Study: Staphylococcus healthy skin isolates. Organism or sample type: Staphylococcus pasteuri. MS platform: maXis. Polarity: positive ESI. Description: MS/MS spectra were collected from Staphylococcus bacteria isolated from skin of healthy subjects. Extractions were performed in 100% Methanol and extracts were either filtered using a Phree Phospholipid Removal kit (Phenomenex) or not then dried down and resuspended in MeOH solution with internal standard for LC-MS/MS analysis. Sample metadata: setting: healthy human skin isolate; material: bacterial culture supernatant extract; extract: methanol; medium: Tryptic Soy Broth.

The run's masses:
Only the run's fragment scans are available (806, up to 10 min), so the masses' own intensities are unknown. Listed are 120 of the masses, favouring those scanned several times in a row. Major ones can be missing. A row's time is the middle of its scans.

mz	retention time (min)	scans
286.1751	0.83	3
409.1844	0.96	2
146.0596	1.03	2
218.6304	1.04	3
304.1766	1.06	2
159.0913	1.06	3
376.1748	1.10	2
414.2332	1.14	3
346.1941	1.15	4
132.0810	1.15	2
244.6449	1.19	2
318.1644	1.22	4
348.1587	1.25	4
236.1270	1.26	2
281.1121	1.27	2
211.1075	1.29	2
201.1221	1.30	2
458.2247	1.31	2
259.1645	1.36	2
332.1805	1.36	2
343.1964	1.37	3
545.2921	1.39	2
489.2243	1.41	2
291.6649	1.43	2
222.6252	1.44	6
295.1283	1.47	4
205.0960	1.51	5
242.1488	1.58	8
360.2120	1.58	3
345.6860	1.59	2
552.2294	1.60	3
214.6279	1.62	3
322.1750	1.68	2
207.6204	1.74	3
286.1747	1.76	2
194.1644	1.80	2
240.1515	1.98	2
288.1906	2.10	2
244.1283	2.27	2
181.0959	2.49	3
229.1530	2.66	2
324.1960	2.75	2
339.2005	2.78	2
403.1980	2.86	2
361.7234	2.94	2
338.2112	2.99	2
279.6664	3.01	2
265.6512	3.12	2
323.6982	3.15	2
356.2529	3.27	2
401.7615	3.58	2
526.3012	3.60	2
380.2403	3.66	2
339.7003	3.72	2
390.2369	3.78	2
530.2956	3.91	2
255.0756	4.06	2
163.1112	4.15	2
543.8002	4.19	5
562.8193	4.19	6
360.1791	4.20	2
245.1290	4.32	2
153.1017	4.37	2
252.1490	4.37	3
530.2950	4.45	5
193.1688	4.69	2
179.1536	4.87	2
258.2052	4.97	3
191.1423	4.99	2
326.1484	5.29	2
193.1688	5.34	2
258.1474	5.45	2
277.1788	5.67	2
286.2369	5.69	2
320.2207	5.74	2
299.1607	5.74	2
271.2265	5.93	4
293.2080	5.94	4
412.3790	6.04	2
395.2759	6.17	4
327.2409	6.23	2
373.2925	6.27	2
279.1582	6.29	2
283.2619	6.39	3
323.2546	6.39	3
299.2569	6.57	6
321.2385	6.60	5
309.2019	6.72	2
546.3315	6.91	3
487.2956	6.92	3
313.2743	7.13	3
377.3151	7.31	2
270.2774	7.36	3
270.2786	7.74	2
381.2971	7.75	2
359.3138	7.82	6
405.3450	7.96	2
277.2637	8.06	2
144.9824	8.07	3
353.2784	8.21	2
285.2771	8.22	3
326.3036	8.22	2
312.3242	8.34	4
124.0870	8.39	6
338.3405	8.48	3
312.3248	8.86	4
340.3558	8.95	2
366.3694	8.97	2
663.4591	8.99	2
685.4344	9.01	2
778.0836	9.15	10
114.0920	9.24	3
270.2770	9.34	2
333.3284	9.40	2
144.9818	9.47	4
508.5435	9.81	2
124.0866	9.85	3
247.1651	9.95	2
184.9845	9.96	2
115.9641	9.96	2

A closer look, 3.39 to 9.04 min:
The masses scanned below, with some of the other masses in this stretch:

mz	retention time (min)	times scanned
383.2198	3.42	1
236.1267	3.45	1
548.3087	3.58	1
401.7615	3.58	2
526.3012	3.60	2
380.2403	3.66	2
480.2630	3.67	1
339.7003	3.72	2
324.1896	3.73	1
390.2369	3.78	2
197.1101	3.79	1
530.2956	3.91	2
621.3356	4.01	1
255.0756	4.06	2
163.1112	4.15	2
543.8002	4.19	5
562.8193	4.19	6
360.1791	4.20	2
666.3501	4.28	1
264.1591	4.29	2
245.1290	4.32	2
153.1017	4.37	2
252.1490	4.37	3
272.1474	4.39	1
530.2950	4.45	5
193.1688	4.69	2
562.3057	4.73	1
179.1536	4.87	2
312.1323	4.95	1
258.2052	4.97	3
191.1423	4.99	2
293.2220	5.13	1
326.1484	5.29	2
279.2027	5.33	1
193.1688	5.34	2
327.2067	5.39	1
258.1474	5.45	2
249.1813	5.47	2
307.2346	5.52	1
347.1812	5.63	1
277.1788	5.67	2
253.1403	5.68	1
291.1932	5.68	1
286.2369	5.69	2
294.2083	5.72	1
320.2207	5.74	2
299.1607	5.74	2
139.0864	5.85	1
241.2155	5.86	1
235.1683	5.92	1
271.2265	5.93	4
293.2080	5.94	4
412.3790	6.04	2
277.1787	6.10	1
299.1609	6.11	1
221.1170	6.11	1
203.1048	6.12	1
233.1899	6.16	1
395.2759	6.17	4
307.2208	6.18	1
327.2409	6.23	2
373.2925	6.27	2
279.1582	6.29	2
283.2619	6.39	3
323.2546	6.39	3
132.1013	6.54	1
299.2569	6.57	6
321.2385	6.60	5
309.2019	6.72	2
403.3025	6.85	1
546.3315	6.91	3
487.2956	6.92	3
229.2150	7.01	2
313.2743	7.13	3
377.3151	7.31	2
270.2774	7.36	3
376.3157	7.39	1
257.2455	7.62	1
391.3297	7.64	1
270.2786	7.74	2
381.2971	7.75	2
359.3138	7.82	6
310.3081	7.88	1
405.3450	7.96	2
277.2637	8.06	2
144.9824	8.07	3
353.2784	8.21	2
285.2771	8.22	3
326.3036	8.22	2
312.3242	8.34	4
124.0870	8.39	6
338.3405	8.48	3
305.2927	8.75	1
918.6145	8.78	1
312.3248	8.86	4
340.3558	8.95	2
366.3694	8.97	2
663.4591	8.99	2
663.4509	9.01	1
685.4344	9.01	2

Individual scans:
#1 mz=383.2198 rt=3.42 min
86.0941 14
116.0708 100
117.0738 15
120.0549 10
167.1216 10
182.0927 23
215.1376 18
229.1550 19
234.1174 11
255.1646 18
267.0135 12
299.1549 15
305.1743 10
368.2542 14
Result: Neutral losses: C6H6 to 305.1743. Low-mass fragments fit 116.0708 C5H10NO2+. No formula scored well. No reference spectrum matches.

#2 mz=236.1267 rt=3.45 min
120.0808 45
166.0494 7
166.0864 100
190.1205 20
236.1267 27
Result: Tentative composition C13H18NO3+.
Structure candidates for C13H17NO3 [M+H]+, most likely first: 2-(2-methylpropanoylamino)-3-phenylpropanoic acid, CC(C)C(=O)NC(Cc1ccccc1)C(=O)O: 0.29; Phe-C4:0, CCCC(=O)NC(Cc1ccccc1)C(=O)O: 0.16; none of these: 0.55
Peak formulas, by exact mass: 120.0808 C8H10N+; 166.0494 C8H8NO3+; 166.0864 C9H12NO2+; 190.1205 C12H16NO+; 236.1267 C13H18NO3+ precursor

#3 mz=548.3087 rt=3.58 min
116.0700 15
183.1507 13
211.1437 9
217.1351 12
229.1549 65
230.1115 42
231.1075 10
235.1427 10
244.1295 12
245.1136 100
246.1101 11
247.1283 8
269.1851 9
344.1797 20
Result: Low-mass fragments fit 116.0700 C5H10NO2+. No formula scored well. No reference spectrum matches.

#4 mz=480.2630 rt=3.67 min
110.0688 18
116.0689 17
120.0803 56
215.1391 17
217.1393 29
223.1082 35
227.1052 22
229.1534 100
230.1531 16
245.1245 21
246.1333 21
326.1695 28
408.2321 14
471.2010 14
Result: Low-mass fragments fit 116.0689 C5H10NO2+. No formula scored well. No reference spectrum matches.

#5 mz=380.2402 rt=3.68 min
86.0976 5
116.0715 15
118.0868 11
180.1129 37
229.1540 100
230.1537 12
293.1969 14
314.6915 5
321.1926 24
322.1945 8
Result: Low-mass fragments fit 118.0868 C5H12NO2+, 116.0715 C5H10NO2+. No formula scored well. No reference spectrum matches.

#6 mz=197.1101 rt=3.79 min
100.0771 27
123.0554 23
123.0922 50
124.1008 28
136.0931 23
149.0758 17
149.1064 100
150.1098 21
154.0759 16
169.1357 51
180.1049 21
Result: Neutral losses: CH4S to 149.1064. Low-mass fragments fit 123.0922 C7H11N2+. No formula scored well. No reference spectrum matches.

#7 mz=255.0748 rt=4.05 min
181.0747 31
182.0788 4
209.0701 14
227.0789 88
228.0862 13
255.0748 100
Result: The ion is C14H11N2O3+.
Peak formulas, by exact mass: 181.0747 C12H9N2+; 209.0701 C13H9N2O+; 227.0789 C13H11N2O2+; 255.0748 C14H11N2O3+ precursor

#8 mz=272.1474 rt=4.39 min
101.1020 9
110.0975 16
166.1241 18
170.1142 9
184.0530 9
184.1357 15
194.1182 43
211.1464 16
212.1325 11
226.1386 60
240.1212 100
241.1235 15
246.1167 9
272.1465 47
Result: Tentative composition C13H22NO5+.
Peak formulas, by exact mass: 110.0975 C7H12N+; 166.1241 C10H16NO+; 194.1182 C11H16NO2+; 240.1212 C12H18NO4+; 272.1465 C13H22NO5+ precursor

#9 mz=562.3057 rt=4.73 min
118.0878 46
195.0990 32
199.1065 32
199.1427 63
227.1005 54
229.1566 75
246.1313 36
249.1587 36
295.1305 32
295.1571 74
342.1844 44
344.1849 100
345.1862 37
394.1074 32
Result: Low-mass fragments fit 118.0878 C5H12NO2+. No formula scored well. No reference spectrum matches.

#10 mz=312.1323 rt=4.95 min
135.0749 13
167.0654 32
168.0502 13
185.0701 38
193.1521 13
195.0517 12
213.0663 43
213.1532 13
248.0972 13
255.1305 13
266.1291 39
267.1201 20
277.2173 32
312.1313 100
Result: Tentative composition C17H18N3O3+. A better scan would help confirm this.

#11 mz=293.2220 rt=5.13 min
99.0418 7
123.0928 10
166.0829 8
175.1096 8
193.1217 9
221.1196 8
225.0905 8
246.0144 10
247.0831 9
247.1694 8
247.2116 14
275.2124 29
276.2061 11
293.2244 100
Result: Tentative composition C17H29N2O2+.

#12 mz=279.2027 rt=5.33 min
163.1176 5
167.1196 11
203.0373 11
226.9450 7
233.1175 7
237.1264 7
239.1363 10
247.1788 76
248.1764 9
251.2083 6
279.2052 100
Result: Neutral losses: CH4O to 247.1788. No formula scored well. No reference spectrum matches.

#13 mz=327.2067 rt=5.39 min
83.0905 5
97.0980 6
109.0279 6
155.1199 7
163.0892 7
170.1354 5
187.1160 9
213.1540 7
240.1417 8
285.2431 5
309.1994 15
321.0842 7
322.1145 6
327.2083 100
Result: Candidate ion formulas, none certain: C17H31N2O2S+, score 0.15. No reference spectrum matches.

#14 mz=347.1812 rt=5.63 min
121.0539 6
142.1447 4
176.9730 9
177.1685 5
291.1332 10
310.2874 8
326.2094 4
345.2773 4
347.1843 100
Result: Tentative composition C18H28NaO5+. Another ion of the same compound would help confirm this.

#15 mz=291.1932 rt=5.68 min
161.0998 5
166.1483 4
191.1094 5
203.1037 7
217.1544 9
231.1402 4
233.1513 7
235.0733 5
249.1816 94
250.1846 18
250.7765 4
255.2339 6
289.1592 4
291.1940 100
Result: The ion is C18H27O3+. A better scan would help confirm this.
Structure candidates for C18H26O3 [M+H]+, most likely first: Octinoxate, CCCCC(CC)COC(=O)C=Cc1ccc(OC)cc1: 0.13; none of these: 0.87
Peak formulas, by exact mass: 231.1402 C15H19O2+; 233.1513 C15H21O2+; 249.1816 C16H25O2+; 291.1940 C18H27O3+ precursor

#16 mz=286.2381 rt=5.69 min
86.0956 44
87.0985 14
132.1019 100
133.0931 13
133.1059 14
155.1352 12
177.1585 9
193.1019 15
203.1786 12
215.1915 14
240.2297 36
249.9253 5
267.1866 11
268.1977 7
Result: Ion C16H32NO3+, likely [M+H]+ of C16H31NO3; structure open. A better scan would help confirm this.
Structure candidates for C16H31NO3 [M+H]+, most likely first: 2-(decanoylamino)hexanoic acid, CCCCCCCCCC(=O)NC(CCCC)C(=O)O: 0.23; Leu-C10:0, CCCCCCCCCC(=O)NC(CC(C)C)C(=O)O: 0.10; 2-(decanoylamino)-3-methylpentanoic acid, CCCCCCCCCC(=O)NC(C(=O)O)C(C)CC (in silico): 0.03; none of these: 0.64
Peak formulas, by exact mass: 86.0956 C5H12N+; 132.1019 C6H14NO2+; 203.1786 C15H23+; 240.2297 C15H30NO+

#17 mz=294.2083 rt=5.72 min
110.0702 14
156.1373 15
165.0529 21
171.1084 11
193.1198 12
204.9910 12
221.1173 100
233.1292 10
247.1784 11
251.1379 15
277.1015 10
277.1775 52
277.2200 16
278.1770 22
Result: Ion C17H28NO3+, likely [M+H]+ of C17H27NO3; structure open. A better scan would help confirm this.
Peak formulas, by exact mass: 156.1373 C9H18NO+; 165.0529 C9H9O3+; 193.1198 C12H17O2+; 221.1173 C13H17O3+; 277.1775 C17H25O3+; 278.1770 C16H24NO3+

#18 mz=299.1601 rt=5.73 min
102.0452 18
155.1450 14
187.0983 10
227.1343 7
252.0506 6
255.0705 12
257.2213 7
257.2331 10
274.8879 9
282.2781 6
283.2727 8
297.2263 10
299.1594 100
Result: Tentative composition C17H24NaO3+. Another ion of the same compound would help confirm this.

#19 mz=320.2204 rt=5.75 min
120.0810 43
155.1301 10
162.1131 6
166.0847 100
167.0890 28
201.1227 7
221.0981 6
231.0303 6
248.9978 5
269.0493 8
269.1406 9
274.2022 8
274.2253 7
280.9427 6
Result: Ion C19H30NO3+, likely [M+H]+ of C19H29NO3; structure open. A better scan would help confirm this.
Structure candidates for C19H29NO3 [M+H]+, most likely first: Phe-C10:0, CCCCCCCCCC(=O)NC(Cc1ccccc1)C(=O)O: 0.14; 2-(3,7-dimethyloctanoylamino)-3-phenylpropanoic acid, CC(C)CCCC(C)CC(=O)NC(Cc1ccccc1)C(=O)O: 0.07; none of these: 0.79
Peak formulas, by exact mass: 120.0810 C8H10N+; 162.1131 C7H16NO3+; 166.0847 C9H12NO2+

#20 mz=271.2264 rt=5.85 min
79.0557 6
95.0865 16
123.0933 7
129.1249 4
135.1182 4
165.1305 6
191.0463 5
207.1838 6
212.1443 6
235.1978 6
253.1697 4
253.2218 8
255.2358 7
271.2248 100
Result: Tentative composition C16H31O3+. A better scan would help confirm this.

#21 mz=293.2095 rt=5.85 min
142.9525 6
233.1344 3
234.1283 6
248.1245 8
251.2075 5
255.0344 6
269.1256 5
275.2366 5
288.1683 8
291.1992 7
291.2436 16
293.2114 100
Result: Tentative composition C18H29O3+. A better scan would help confirm this.

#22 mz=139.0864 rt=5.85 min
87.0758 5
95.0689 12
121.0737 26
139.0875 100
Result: Tentative composition C7H11N2O+.

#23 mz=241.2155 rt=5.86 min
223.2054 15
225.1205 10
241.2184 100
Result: Tentative composition C15H29O2+. A better scan would help confirm this.
Structure candidates for C15H28O2 [M+H]+, most likely first: 4-[2-(4-hydroxycyclohexyl)propan-2-yl]cyclohexan-1-ol, CC(C)(C1CCC(O)CC1)C1CCC(O)CC1: 0.29; none of these: 0.71
Peak formulas, by exact mass: 223.2054 C15H27O+; 241.2184 C15H29O2+ precursor

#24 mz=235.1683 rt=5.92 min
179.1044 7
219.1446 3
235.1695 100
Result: [M+H]+ of C15H22O2, probably 3,5-Ditert-butyl-4-hydroxybenzaldehyde, CC(C)(C)c1cc(C=O)cc(C(C)(C)C)c1O. A better scan would help confirm this.
Structure candidates for C15H22O2 [M+H]+, most likely first: 3,5-Ditert-butyl-4-hydroxybenzaldehyde, CC(C)(C)c1cc(C=O)cc(C(C)(C)C)c1O: 0.85; 3,5-Di-tert-butylsalicylaldehyde, CC(C)(C)c1cc(C=O)c(O)c(C(C)(C)C)c1: 0.04; none of these: 0.11
Peak formulas, by exact mass: 179.1044 C11H15O2+ (piece *c1cc(C=O)cc(C(C)(C)C)c1O); 235.1695 C15H23O2+ precursor

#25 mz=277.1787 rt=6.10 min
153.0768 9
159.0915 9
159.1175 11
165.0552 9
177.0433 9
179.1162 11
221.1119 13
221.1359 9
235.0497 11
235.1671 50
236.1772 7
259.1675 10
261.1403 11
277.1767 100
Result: The ion is C17H25O3+. A better scan would help confirm this.

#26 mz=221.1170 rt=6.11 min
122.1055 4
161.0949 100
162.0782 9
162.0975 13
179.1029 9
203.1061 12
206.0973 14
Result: Ion C13H17O3+, likely [M+H]+ of C13H16O3; structure open. A better scan would help confirm this.
Structure candidates for C13H16O3 [M+H]+, most likely first: COC(=O)C1CCc2cccc(OC)c2C1: 0.06; 3-(6-methoxy-2,3-dihydro-1H-inden-5-yl)propanoic acid, COc1cc2c(cc1CCC(=O)O)CCC2: 0.03; O=C(O)CCc1c(O)ccc2c1CCCC2: 0.03; none of these: 0.88
Peak formulas, by exact mass: 161.0949 C11H13O+; 203.1061 C13H15O2+

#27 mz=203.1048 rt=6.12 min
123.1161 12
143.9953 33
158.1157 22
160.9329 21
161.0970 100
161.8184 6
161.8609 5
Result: [M+H]+ of C13H14O2; a weak lead is CC(=O)c1ccc2c(c1)C=CC(C)(C)O2 or something close to it. A better scan would help confirm this.
Structure candidates for C13H14O2 [M+H]+, most likely first: CC(=O)c1ccc2c(c1)C=CC(C)(C)O2: 0.40; octadecanoyl-[ACP], C=C(C)C1Cc2cc(C(C)=O)ccc2O1: 0.08; none of these: 0.52
Peak formulas, by exact mass: 161.0970 C11H13O+

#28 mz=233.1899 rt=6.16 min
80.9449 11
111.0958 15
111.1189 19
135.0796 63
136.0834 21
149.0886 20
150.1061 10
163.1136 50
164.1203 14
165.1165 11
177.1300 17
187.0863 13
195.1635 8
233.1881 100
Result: Tentative composition C16H25O+.

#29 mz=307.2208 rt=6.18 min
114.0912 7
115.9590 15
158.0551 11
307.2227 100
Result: Tentative composition C17H32NaO3+. Another ion of the same compound would help confirm this.

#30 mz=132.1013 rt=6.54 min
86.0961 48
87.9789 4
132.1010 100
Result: The ion is C6H14NO2+. Class: Carboxylic acids and derivatives.
Structure candidates for C6H13NO2 [M+H]+, most likely first: Isoleucine, CCC(C)C(N)C(=O)O: 0.06; Leucine, CC(C)CC(N)C(=O)O: 0.06; none of these: 0.88
Peak formulas, by exact mass: 86.0961 C5H12N+; 132.1010 C6H14NO2+ precursor

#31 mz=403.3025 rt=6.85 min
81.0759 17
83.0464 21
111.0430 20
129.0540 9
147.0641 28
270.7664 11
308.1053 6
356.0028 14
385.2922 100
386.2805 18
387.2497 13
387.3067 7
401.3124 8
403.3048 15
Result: The ion is C22H43O6+. Class: Fatty Acyls. A better scan would help confirm this.
Structure candidates, most likely first: Span 40, CCCCCCCCCCCCCCCC(=O)OCC(O)C1OCC(O)C1O as [M+H]+: 0.13; 2,3,4,5,6-pentahydroxyhexyl hexadecanoate, CCCCCCCCCCCCCCCC(=O)OCC(O)C(O)C(O)C(O)CO as [M+H-H2O]+: 0.03; none of these: 0.84
Peak formulas, by exact mass: 111.0430 C6H7O2+; 129.0540 C6H9O3+; 147.0641 C6H11O4+; 385.2922 C22H41O5+; 403.3048 C22H43O6+ precursor

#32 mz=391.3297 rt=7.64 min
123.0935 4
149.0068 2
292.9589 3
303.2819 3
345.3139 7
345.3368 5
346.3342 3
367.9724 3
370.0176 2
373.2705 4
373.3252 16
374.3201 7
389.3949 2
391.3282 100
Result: Tentative composition C24H43N2O2+. A better scan would help confirm this.

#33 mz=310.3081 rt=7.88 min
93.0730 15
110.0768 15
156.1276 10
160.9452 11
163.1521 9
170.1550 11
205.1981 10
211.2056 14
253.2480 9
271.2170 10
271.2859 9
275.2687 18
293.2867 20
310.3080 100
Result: Tentative composition C20H40NO+. A better scan would help confirm this.

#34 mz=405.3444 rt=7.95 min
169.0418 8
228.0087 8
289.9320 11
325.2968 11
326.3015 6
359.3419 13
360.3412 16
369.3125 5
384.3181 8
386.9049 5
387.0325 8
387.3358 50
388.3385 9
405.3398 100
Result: Neutral losses: H2O to 387.3358, CH2O2 to 359.3419. Candidate ion formulas, none certain: C25H45N2O2+, score 0.62. The first would be C25H44N2O2 as [M+H]+. Under C25H45N2O2+: assigned product ions: 387.3358 C25H43N2O+, 359.3419 C24H43N2+, 326.3015 C20H40NO2+. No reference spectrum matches.

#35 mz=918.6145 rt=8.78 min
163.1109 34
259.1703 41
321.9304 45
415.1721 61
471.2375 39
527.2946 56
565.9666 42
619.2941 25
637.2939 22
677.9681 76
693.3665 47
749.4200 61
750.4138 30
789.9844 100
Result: Tentative composition C56H85O10+. What was isolated is the M+1 isotope of that ion.

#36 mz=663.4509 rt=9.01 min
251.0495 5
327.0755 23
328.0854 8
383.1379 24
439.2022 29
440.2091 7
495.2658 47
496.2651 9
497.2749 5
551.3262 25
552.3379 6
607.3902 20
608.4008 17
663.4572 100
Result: Tentative: Tris(2,4-di-tert-butylphenyl)phosphate (C42H63O4P, [M+H]+), CC(C)(C)c1ccc(OP(=O)(Oc2ccc(C(C)(C)C)cc2C(C)(C)C)Oc2ccc(C(C)(C)C)cc2C(C)(C)C)c(C(C)(C)C)c1, or a close isomer.
Peak formulas, by exact mass: 327.0755 C18H16O4P+; 383.1379 C22H24O4P+; 439.2022 C26H32O4P+; 495.2658 C30H40O4P+; 497.2749 C30H42O4P+; 551.3262 C34H48O4P+; 607.3902 C38H56O4P+; 663.4572 C42H64O4P+ precursor

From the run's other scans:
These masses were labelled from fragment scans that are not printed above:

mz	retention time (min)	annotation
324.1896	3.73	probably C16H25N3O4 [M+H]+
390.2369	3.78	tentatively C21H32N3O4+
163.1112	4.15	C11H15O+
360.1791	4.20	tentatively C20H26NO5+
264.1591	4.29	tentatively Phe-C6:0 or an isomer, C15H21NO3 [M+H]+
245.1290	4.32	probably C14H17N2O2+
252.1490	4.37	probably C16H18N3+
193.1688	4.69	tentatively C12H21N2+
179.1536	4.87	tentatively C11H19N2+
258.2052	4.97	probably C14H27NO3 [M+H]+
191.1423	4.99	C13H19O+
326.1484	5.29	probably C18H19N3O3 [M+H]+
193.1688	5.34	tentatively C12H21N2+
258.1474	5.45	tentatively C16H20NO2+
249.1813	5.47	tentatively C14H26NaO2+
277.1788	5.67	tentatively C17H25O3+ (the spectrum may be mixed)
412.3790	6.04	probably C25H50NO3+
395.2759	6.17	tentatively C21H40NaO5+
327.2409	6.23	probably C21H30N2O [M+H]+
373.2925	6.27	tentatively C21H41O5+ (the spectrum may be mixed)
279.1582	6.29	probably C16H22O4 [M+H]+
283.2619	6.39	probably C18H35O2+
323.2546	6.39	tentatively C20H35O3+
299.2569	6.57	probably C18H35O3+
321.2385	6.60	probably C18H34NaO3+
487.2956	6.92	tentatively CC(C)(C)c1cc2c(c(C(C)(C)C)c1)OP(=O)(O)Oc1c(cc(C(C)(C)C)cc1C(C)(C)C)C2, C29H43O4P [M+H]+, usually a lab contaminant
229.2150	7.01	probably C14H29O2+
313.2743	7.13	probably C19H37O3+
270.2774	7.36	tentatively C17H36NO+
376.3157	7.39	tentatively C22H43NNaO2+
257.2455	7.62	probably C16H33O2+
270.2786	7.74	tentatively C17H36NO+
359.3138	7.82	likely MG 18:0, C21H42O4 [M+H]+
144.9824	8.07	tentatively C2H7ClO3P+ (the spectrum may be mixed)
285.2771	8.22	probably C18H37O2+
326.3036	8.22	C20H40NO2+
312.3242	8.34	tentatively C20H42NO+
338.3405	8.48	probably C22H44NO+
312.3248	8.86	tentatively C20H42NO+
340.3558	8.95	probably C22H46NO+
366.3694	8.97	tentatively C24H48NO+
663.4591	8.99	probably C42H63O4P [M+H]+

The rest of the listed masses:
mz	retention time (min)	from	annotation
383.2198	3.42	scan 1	unassigned
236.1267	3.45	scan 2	tentatively C13H18NO3+
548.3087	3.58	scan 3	unassigned
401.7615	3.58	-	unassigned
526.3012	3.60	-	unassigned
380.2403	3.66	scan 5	unassigned
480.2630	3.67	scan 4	unassigned
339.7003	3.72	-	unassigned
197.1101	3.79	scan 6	unassigned
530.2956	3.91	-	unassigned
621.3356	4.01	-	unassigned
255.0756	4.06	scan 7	C14H11N2O3+
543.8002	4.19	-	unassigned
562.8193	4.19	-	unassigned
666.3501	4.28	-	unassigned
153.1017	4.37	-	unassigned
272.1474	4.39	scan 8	tentatively C13H22NO5+
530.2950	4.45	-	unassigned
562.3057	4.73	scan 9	unassigned
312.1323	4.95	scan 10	tentatively C17H18N3O3+
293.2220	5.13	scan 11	tentatively C17H29N2O2+
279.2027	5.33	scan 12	unassigned
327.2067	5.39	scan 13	unassigned
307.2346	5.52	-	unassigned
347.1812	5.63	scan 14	tentatively C18H28NaO5+
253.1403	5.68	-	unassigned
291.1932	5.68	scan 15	probably C18H27O3+
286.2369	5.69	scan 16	probably C16H31NO3 [M+H]+
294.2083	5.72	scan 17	probably C17H27NO3 [M+H]+
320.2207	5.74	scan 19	probably C19H29NO3 [M+H]+
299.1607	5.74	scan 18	tentatively C17H24NaO3+
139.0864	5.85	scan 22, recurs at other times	tentatively C7H11N2O+ (perhaps background, or a peak's tail)
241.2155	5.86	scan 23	tentatively C15H29O2+
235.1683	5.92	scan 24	likely 3,5-Ditert-butyl-4-hydroxybenzaldehyde, C15H22O2 [M+H]+, usually a lab contaminant
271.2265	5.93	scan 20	tentatively C16H31O3+
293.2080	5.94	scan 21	tentatively C18H29O3+
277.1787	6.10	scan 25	probably C17H25O3+
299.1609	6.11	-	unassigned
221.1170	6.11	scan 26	probably C13H16O3 [M+H]+
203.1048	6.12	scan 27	tentatively CC(=O)c1ccc2c(c1)C=CC(C)(C)O2 or an isomer, C13H14O2 [M+H]+
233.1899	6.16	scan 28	tentatively C16H25O+
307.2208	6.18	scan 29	tentatively C17H32NaO3+
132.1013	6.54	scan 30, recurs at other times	C6H14NO2+ (perhaps background, or a peak's tail)
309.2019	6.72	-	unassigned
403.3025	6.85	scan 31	probably C22H43O6+
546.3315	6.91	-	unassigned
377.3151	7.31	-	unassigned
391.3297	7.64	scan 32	tentatively C24H43N2O2+
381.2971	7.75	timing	probably [M+Na]+ of the molecule that gives 359.3138 (likely MG 18:0)
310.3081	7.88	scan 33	tentatively C20H40NO+
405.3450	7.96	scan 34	unassigned
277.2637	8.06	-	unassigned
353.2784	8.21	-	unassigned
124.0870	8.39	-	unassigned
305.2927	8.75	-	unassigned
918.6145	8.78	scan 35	perhaps an isotope peak of C56H85O10+
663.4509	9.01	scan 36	tentatively Tris(2,4-di-tert-butylphenyl)phosphate or an isomer, C42H63O4P [M+H]+, usually a lab contaminant
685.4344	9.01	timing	probably [M+Na]+ of the molecule that gives 663.4509 (tentatively Tris(2,4-di-tert-butylphenyl)phosphate or an isomer), usually a lab contaminant

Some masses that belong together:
- At 7.82 min, 2 masses probably come from one molecule, likely MG 18:0 (C21H42O4): 359.3138 [M+H]+ and 381.2971 [M+Na]+.
- At 9.01 min, 2 masses probably come from one molecule, tentatively Tris(2,4-di-tert-butylphenyl)phosphate or an isomer (C42H63O4P), usually a lab contaminant: 663.4509 [M+H]+ and 685.4344 [M+Na]+.